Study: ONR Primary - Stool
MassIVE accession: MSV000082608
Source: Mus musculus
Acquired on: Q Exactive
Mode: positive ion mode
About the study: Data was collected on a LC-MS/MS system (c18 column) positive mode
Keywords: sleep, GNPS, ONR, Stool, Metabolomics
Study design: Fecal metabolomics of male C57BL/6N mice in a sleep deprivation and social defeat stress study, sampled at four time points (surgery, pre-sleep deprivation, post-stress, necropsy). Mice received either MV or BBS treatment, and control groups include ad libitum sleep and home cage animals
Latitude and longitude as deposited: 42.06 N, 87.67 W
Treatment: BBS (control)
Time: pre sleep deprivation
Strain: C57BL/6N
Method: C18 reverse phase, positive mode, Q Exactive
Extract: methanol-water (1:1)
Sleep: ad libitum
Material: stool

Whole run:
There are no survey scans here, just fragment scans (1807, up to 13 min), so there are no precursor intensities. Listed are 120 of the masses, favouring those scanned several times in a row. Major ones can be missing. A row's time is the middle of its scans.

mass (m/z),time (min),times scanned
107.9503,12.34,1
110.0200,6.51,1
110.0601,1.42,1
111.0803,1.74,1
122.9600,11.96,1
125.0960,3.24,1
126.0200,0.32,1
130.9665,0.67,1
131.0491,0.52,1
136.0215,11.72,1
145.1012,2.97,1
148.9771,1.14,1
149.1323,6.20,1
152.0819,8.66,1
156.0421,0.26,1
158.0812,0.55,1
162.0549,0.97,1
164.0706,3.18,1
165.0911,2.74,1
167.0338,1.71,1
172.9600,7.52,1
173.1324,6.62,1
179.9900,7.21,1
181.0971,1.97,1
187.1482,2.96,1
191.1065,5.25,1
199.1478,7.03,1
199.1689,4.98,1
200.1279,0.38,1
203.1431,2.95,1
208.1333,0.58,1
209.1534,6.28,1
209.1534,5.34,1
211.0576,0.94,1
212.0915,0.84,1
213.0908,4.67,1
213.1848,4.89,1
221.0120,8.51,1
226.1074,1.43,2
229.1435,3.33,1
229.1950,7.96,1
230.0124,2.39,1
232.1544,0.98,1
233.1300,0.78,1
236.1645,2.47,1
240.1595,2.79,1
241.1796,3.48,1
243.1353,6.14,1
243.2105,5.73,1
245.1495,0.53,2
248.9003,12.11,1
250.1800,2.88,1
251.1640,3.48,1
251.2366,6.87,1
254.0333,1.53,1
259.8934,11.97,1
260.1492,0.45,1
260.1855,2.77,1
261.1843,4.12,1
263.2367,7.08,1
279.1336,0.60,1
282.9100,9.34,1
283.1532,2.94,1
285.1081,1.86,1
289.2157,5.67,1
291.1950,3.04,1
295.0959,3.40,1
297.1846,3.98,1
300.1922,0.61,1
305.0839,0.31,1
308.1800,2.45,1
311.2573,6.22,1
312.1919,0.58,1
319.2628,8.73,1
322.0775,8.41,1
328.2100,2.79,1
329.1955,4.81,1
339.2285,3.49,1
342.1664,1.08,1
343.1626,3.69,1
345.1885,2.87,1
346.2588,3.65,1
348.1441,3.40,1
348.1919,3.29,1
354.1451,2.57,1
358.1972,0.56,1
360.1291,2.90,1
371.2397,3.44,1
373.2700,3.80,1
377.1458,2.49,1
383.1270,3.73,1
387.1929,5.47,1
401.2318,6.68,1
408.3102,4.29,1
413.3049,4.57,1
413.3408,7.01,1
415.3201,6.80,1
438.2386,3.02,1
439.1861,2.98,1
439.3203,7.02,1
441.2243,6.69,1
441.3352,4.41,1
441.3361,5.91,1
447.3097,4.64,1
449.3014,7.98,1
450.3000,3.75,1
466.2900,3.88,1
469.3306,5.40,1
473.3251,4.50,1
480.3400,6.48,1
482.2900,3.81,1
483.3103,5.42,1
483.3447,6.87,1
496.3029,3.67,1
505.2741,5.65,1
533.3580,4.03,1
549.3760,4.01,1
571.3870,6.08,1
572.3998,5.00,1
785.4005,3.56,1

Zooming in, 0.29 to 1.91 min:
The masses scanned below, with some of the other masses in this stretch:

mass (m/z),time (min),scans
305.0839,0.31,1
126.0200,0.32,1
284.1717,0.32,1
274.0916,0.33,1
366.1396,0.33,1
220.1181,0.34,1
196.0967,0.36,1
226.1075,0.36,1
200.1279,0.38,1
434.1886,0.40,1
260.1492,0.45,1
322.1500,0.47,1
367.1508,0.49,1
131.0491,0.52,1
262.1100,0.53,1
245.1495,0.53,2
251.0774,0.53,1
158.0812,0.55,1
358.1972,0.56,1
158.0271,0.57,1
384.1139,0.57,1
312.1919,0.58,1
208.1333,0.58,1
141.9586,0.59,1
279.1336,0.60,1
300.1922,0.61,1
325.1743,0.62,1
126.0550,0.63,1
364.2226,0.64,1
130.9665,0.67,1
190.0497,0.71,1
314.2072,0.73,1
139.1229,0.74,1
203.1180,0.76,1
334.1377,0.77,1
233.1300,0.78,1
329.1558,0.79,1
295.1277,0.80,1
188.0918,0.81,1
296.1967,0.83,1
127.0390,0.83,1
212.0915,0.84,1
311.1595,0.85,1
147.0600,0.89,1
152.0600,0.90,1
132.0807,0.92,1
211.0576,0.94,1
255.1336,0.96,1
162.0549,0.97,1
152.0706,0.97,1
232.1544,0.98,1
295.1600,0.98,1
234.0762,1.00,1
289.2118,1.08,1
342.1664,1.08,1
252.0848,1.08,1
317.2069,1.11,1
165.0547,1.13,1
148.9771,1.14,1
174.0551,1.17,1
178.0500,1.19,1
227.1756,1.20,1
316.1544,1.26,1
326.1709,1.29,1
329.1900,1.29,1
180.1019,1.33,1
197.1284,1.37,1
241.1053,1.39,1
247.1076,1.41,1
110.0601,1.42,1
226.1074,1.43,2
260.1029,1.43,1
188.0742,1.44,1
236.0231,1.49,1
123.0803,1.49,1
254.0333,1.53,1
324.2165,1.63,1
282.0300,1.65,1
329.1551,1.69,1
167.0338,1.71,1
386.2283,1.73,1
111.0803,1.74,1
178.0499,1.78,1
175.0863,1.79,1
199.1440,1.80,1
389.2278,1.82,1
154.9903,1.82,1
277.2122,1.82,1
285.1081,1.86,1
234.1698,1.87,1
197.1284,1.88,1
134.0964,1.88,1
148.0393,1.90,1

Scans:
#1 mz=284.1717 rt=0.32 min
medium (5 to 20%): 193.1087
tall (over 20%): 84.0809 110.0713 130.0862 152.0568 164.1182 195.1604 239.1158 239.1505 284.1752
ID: Losses from the precursor: CH3NO to 239.1505, C3H9NO2 to 193.1087. By mass alone: 164.1182 C9H14N3+, 110.0713 C5H8N3+, 84.0809 C5H10N+. Ranked ion formulas (unconfirmed): C12H22N5O3+, score 0.50. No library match.

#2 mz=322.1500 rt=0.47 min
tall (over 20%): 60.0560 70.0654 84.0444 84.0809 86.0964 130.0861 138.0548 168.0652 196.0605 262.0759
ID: Tentative composition C13H24NO8+. This scan alone may not settle the call.
Assigned peaks: 168.0652 C8H10NO3+ | 138.0548 C7H8NO2+ | 130.0861 C6H12NO2+ | 86.0964 C5H12N+ | 84.0809 C5H10N+ | 84.0444 C4H6NO+ | 70.0654 C4H8N+

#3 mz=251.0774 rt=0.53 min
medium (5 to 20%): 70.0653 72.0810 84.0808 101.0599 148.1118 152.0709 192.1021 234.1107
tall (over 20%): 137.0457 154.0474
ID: Ion C10H11N4O4+, likely [M+H]+ of C10H10N4O4; structure open. Another ion of the same compound would help confirm this.
Assigned peaks: 152.0709 C8H10NO2+ loss of C2HN3O2 | 137.0457 C5H5N4O+ | 70.0653 C4H8N+

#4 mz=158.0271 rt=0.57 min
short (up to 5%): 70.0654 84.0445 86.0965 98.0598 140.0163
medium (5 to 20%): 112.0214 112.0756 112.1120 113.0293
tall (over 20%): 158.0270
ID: Tentative composition C6H8NO2S+.
Ranked candidates for C6H7NO2S [M+H]+: Cc1ncsc1CC(=O)O, p=0.32 | something else, p=0.68
Assigned peaks: 158.0270 C6H8NO2S+ precursor | 140.0163 C6H6NOS+ loss of H2O | 112.0214 C5H6NS+ loss of CH2O2 | 98.0598 C5H8NO+ loss of COS | 84.0445 C4H6NO+ loss of C2H2OS | 70.0654 C4H8N+ loss of C2O2S

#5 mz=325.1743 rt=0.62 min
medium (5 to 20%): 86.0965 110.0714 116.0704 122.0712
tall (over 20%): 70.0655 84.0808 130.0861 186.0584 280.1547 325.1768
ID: Tentative composition C16H25N2O5+. The call may need more than this one scan.
Assigned peaks: 325.1768 C16H25N2O5+ precursor | 280.1547 C15H22NO4+ loss of CH3NO | 130.0861 C6H12NO2+ | 116.0704 C5H10NO2+ | 86.0965 C5H12N+ | 84.0808 C5H10N+ | 70.0655 C4H8N+

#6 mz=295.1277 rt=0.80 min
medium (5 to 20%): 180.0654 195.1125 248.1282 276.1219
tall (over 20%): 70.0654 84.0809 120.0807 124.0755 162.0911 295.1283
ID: Ranked ion formulas (unconfirmed): C14H19N2O5+, score 0.76. If right, neutral C14H18N2O5, [M+H]+. Under C14H19N2O5+: assigned ions: 195.1125 C10H15N2O2+, 180.0654 C9H10NO3+, 162.0911 C10H12NO+, 124.0755 C7H10NO+, 120.0807 C8H10N+, 84.0809 C5H10N+, 70.0654 C4H8N+. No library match.

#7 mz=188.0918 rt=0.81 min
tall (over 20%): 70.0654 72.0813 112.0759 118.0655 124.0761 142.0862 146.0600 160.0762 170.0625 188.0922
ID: Ion C8H14NO4+, likely [M+H]+ of C8H13NO4; structure open.
Assigned peaks: 188.0922 C8H14NO4+ precursor | 142.0862 C7H12NO2+ loss of CH2O2 | 124.0761 C7H10NO+ loss of CH2O2 + H2O | 112.0759 C6H10NO+ loss of C2H4O3 | 72.0813 C4H10N+ | 70.0654 C4H8N+

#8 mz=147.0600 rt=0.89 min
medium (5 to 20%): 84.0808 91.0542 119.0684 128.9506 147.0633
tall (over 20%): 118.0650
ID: By mass alone: 84.0808 C5H10N+. No formula scored well. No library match.

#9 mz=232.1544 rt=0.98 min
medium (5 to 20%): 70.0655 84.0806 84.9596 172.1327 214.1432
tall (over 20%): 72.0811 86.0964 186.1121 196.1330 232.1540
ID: Ion formula C11H22NO4+; adduct and structure open. Class: Carboxylic acids and derivatives.
Assigned peaks: 232.1540 C11H22NO4+ precursor | 214.1432 C11H20NO3+ loss of H2O | 196.1330 C11H18NO2+ loss of 2 H2O | 186.1121 C9H16NO3+ loss of C2H6O | 172.1327 C9H18NO2+ loss of C2H4O2 | 86.0964 C5H12N+ | 84.0806 C5H10N+ | 72.0811 C4H10N+ | 70.0655 C4H8N+

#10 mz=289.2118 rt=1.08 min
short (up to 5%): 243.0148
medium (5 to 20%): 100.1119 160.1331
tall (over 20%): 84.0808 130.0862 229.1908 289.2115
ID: Ion C14H29N2O4+, likely [M+H]+ of C14H28N2O4; structure open. Class: Carboxylic acids and derivatives.
Assigned peaks: 289.2115 C14H29N2O4+ precursor | 229.1908 C12H25N2O2+ loss of C2H4O2 | 160.1331 C8H18NO2+ | 130.0862 C6H12NO2+ | 100.1119 C6H14N+ | 84.0808 C5H10N+

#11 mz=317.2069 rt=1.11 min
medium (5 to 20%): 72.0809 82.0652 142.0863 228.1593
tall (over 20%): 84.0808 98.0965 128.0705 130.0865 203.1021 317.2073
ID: Ion C15H29N2O5+, likely [M+H]+ of C15H28N2O5; structure open. Class: Carboxylic acids and derivatives.
Assigned peaks: 317.2073 C15H29N2O5+ precursor | 228.1593 C12H22NO3+ loss of C3H7NO2 | 203.1021 C8H15N2O4+ | 142.0863 C7H12NO2+ | 130.0865 C6H12NO2+ | 128.0705 C6H10NO2+ | 98.0965 C6H12N+ | 84.0808 C5H10N+ | 82.0652 C5H8N+ | 72.0809 C4H10N+

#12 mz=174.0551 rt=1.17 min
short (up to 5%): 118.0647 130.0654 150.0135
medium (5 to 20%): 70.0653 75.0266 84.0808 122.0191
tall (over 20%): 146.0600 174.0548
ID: Ion formula C10H8NO2+; adduct and structure open.
Assigned peaks: 174.0548 C10H8NO2+ precursor | 146.0600 C9H8NO+ loss of CO | 130.0654 C9H8N+ loss of CO2 | 118.0647 C8H8N+ loss of C2O2

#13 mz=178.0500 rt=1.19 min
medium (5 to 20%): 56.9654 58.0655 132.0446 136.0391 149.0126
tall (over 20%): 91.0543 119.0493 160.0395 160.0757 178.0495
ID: Ion formula C9H8NO3+; adduct and structure open.
Assigned peaks: 178.0495 C9H8NO3+ precursor | 160.0395 C9H6NO2+ loss of H2O | 136.0391 C7H6NO2+ loss of C2H2O | 132.0446 C8H6NO+ loss of CH2O2 | 119.0493 C8H7O+ loss of CHNO2 | 91.0543 C7H7+ loss of C2HNO3

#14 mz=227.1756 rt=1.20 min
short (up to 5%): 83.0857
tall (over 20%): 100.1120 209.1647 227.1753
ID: Ion formula C12H23N2O2+; adduct and structure open.
Assigned peaks: 227.1753 C12H23N2O2+ precursor | 209.1647 C12H21N2O+ loss of H2O | 100.1120 C6H14N+ | 83.0857 C6H11+

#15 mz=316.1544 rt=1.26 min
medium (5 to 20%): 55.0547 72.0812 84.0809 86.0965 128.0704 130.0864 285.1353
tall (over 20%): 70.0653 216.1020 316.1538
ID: Ion formula C18H22NO4+; adduct and structure open.
Assigned peaks: 316.1538 C18H22NO4+ precursor | 285.1353 C17H19NO3+• | 216.1020 C13H14NO2+ | 130.0864 C6H12NO2+ | 128.0704 C6H10NO2+ | 86.0965 C5H12N+ | 84.0809 C5H10N+ | 72.0812 C4H10N+ | 70.0653 C4H8N+ | 55.0547 C4H7+

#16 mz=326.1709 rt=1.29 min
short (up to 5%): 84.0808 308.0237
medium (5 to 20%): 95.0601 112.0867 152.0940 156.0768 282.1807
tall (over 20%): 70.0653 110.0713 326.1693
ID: Ion C15H24N3O5+, likely [M+H]+ of C15H23N3O5; structure open. Class: Carboxylic acids and derivatives.
Ranked candidates for C15H23N3O5 [M+H]+: O=C(O)CCCCCCCC(=O)NC(Cc1cnc[nH]1)C(=O)O (in silico), p=0.18 | something else, p=0.82
Assigned peaks: 326.1693 C15H24N3O5+ precursor | 282.1807 C14H24N3O3+ loss of CO2 | 156.0768 C6H10N3O2+ | 152.0940 C8H12N2O+• | 112.0867 C5H10N3+ | 110.0713 C5H8N3+ | 95.0601 C5H7N2+ | 84.0808 C5H10N+ | 70.0653 C4H8N+

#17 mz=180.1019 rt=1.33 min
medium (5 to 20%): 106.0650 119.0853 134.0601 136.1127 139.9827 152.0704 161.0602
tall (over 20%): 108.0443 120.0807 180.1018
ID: Ion C10H14NO2+, likely [M+H]+ of C10H13NO2; structure open.
Ranked candidates for C10H13NO2 [M+H]+: N-[4-(2-hydroxyethyl)phenyl]acetamide, CC(=O)Nc1ccc(CCO)cc1, p=0.06 | Methyl l-phenylalaninate, COC(=O)C(N)Cc1ccccc1, p=0.04 | something else, p=0.90
Assigned peaks: 180.1018 C10H14NO2+ precursor | 152.0704 C8H10NO2+ loss of C2H4 | 136.1127 C9H14N+ loss of CO2 | 134.0601 C8H8NO+ loss of C2H6O | 120.0807 C8H10N+ loss of C2H4O2 | 119.0853 C9H11+ loss of CH3NO2 | 108.0443 C6H6NO+ loss of C4H8O | 106.0650 C7H8N+ loss of C3H6O2

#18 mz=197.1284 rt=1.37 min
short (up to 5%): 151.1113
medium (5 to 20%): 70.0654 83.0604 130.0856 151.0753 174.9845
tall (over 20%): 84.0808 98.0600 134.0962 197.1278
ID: Ion formula C10H17N2O2+; adduct and structure open. Class: Carboxylic acids and derivatives.
Assigned peaks: 197.1278 C10H17N2O2+ precursor | 151.0753 C9H11O2+ loss of CH6N2 | 134.0962 C9H12N+ loss of CH5NO2 | 130.0856 C6H12NO2+ loss of C4H5N | 98.0600 C5H8NO+ loss of C5H9NO | 84.0808 C5H10N+ | 83.0604 C4H7N2+ | 70.0654 C4H8N+

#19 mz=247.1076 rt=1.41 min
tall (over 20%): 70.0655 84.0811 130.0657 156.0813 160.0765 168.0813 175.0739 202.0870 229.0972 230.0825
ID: Ion C13H15N2O3+, likely [M+H]+ of C13H14N2O3; structure open.
Ranked candidates for C13H14N2O3 [M+H]+: O=C(O)C1Cc2c([nH]c3ccccc23)C(CO)N1, p=0.08 | CC(=O)C(=O)NCCc1c[nH]c2ccc(O)cc12 (in silico), p=0.07 | O=CN(CCc1c[nH]c2ccccc12)C(=O)CO (in silico), p=0.04 | something else, p=0.81
Assigned peaks: 229.0972 C13H13N2O2+ loss of H2O | 202.0870 C12H12NO2+ loss of CH3NO | 168.0813 C12H10N+ loss of CH5NO3 | 160.0765 C10H10NO+ loss of C3H5NO2 | 156.0813 C11H10N+ loss of C2H5NO3 | 130.0657 C9H8N+ | 84.0811 C5H10N+ | 70.0655 C4H8N+

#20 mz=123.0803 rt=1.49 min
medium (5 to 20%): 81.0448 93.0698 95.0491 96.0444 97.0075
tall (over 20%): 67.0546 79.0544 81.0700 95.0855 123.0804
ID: Ion formula C8H11O+; adduct and structure open.
Assigned peaks: 123.0804 C8H11O+ precursor | 95.0855 C7H11+ loss of CO | 95.0491 C6H7O+ loss of C2H4 | 93.0698 C7H9+ loss of CH2O | 81.0700 C6H9+ loss of C2H2O | 79.0544 C6H7+ loss of C2H4O | 67.0546 C5H7+ loss of C3H4O

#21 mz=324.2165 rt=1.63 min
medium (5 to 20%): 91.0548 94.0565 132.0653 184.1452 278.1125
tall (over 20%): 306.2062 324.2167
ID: Ion formula C18H30NO4+; adduct and structure open.
Ranked candidates for C18H29NO4 [M+H]+: CCC(O)c1ccc(OCC(O)CN2CCCCC2)c(OC)c1, p=0.17 | something else, p=0.83
Assigned peaks: 324.2167 C18H30NO4+ precursor | 306.2062 C18H28NO3+ loss of H2O | 132.0653 C5H10NO3+ | 91.0548 C7H7+

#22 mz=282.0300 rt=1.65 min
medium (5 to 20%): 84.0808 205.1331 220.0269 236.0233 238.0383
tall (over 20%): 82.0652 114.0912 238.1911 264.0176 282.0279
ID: No formula scored well. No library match.

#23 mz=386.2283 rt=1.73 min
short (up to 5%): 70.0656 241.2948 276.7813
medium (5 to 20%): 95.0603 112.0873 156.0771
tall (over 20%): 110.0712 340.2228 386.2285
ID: Tentative composition C18H32N3O6+. Class: Carboxylic acids and derivatives.
Assigned peaks: 386.2285 C18H32N3O6+ precursor | 340.2228 C17H30N3O4+ loss of CH2O2 | 156.0771 C6H10N3O2+ | 112.0873 C5H10N3+ | 110.0712 C5H8N3+ | 95.0603 C5H7N2+ | 70.0656 C4H8N+

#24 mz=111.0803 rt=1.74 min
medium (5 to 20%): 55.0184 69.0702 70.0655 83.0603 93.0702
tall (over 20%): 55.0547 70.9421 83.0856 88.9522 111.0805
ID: Ion formula C7H11O+; adduct and structure open.
Assigned peaks: 111.0805 C7H11O+ precursor | 93.0702 C7H9+ loss of H2O | 83.0856 C6H11+ loss of CO | 69.0702 C5H9+ loss of C2H2O | 55.0547 C4H7+ loss of C3H4O | 55.0184 C3H3O+ loss of C4H8

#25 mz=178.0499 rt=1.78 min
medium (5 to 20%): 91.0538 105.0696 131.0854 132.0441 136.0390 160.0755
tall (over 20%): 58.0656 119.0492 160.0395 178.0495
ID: Ion formula C9H8NO3+; adduct and structure open.
Assigned peaks: 178.0495 C9H8NO3+ precursor | 160.0395 C9H6NO2+ loss of H2O | 136.0390 C7H6NO2+ loss of C2H2O | 132.0441 C8H6NO+ loss of CH2O2 | 119.0492 C8H7O+ loss of CHNO2 | 91.0538 C7H7+ loss of C2HNO3

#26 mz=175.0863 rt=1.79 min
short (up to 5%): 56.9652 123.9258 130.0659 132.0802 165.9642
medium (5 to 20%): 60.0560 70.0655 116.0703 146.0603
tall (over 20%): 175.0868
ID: Ion C10H11N2O+, likely [M+H]+ of C10H10N2O; structure open.
Assigned peaks: 175.0868 C10H11N2O+ precursor | 146.0603 C9H8NO+ loss of CH3N | 132.0802 C9H10N+ loss of HNCO | 130.0659 C9H8N+ loss of CH3NO | 70.0655 C4H8N+

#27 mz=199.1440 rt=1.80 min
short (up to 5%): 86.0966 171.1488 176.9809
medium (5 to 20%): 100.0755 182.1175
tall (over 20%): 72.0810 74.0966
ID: Ion formula C10H19N2O2+; adduct and structure open.
Assigned peaks: 182.1175 C10H16NO2+ loss of NH3 | 171.1488 C9H19N2O+ loss of CO | 100.0755 C5H10NO+ loss of C5H9NO | 86.0966 C5H12N+ | 74.0966 C4H12N+ | 72.0810 C4H10N+

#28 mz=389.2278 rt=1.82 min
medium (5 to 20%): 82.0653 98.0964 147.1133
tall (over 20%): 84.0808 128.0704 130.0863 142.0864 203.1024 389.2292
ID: Ion C18H33N2O7+, likely [M+H]+ of C18H32N2O7; structure open.
Assigned peaks: 389.2292 C18H33N2O7+ precursor | 203.1024 C8H15N2O4+ | 147.1133 C6H15N2O2+ | 142.0864 C7H12NO2+ | 130.0863 C6H12NO2+ | 128.0704 C6H10NO2+ | 98.0964 C6H12N+ | 84.0808 C5H10N+ | 82.0653 C5H8N+

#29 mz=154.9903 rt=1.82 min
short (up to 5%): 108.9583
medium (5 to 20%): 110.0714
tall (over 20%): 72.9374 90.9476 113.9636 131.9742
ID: Reads as inorganic or metal-containing ion.

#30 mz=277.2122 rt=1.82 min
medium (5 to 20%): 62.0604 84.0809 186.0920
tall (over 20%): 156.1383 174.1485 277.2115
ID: Tentative composition C13H29N2O4+.
Assigned peaks: 277.2115 C13H29N2O4+ precursor | 174.1485 C9H20NO2+ | 156.1383 C9H18NO+ | 84.0809 C5H10N+ | 62.0604 C2H8NO+

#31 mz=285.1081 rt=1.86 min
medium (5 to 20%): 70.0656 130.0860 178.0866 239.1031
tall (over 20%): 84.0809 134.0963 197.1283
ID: Best formula C12H16N2O6 as [M+H]+; not identified further.
Assigned peaks: 239.1031 C11H15N2O4+ loss of CH2O2 | 197.1283 C10H17N2O2+ loss of C2O4 | 178.0866 C10H12NO2+ | 134.0963 C9H12N+ | 130.0860 C6H12NO2+ | 84.0809 C5H10N+ | 70.0656 C4H8N+

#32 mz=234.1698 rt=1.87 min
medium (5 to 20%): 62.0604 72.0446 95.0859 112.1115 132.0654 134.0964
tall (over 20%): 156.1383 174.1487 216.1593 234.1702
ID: Ion C11H24NO4+, likely [M+H]+ of C11H23NO4; structure open.
Ranked candidates for C11H23NO4 [M+H]+: CCCCCC(O)C(CC(=O)O)NCCO (in silico), p=0.10 | something else, p=0.90
Assigned peaks: 234.1702 C11H24NO4+ precursor | 216.1593 C11H22NO3+ loss of H2O | 174.1487 C9H20NO2+ loss of C2H4O2 | 156.1383 C9H18NO+ loss of C2H6O3 | 134.0964 C9H12N+ | 132.0654 C5H10NO3+ | 112.1115 C7H14N+ | 95.0859 C7H11+ | 72.0446 C3H6NO+ | 62.0604 C2H8NO+

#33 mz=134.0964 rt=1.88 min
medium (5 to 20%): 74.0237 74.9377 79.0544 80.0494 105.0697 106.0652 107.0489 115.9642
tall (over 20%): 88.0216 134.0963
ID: Tentative composition C9H12N+. Possibly formed in the source.

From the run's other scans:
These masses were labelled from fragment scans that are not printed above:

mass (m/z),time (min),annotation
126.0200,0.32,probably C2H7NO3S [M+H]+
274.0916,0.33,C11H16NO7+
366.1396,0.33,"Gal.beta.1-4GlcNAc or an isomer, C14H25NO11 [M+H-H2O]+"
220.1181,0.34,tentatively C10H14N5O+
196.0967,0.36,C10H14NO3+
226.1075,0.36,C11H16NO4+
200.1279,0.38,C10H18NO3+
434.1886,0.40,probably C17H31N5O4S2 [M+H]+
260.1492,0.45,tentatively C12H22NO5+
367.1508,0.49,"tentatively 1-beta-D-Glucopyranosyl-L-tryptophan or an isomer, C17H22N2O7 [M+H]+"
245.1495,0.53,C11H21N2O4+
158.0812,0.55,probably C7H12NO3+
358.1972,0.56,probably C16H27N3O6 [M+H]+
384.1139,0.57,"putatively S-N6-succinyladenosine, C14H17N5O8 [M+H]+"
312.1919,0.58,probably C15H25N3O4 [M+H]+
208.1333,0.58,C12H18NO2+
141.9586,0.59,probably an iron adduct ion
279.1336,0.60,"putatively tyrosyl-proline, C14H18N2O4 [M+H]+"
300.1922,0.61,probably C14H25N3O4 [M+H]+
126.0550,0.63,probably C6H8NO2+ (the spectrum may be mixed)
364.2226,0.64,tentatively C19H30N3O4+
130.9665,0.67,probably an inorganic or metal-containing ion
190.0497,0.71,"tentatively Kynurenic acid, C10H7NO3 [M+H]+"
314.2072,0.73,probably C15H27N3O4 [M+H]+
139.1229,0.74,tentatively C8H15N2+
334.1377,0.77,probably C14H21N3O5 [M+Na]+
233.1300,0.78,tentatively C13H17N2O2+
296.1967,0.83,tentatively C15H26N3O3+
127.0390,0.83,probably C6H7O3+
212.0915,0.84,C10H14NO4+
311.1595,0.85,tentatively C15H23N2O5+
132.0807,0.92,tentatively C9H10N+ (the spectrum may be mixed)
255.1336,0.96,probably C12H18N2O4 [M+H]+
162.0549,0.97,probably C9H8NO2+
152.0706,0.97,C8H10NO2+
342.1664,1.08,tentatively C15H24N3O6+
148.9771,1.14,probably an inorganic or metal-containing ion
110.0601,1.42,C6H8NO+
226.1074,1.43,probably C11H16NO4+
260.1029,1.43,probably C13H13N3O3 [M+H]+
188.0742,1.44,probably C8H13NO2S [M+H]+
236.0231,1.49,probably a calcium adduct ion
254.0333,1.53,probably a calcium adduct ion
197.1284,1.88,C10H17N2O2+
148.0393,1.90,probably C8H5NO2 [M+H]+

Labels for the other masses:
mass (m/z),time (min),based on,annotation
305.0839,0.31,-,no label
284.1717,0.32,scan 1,no label
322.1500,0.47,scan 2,tentatively C13H24NO8+
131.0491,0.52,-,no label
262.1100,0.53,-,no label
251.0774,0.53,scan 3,probably C10H10N4O4 [M+H]+
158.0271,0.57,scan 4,tentatively C6H8NO2S+
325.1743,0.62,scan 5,tentatively C16H25N2O5+
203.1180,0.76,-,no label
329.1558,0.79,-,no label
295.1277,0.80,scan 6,no label
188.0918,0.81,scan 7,probably C8H13NO4 [M+H]+
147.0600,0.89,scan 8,no label
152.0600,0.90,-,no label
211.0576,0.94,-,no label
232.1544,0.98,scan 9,C11H22NO4+
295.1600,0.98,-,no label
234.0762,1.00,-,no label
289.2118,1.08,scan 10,probably C14H28N2O4 [M+H]+
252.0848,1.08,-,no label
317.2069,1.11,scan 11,probably C15H28N2O5 [M+H]+
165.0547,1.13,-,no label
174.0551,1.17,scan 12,C10H8NO2+
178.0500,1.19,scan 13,C9H8NO3+
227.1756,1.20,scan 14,C12H23N2O2+
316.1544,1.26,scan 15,C18H22NO4+
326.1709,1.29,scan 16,probably C15H23N3O5 [M+H]+
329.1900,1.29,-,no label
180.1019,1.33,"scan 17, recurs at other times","probably C10H13NO2 [M+H]+ (perhaps background, or a peak's tail)"
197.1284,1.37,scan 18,C10H17N2O2+
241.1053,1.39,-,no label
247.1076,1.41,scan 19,probably C13H14N2O3 [M+H]+
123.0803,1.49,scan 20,C8H11O+
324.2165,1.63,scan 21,C18H30NO4+
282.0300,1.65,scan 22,no label
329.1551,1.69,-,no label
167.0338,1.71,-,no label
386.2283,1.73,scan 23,tentatively C18H32N3O6+
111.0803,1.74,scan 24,C7H11O+
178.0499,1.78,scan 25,C9H8NO3+
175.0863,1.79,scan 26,probably C10H10N2O [M+H]+
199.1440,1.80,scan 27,C10H19N2O2+
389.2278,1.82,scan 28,probably C18H32N2O7 [M+H]+
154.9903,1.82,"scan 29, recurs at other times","probably an inorganic or metal-containing ion (perhaps background, or a peak's tail)"
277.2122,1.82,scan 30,tentatively C13H29N2O4+
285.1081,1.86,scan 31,probably C12H16N2O6 [M+H]+
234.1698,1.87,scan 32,probably C11H23NO4 [M+H]+
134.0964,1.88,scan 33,tentatively C9H12N+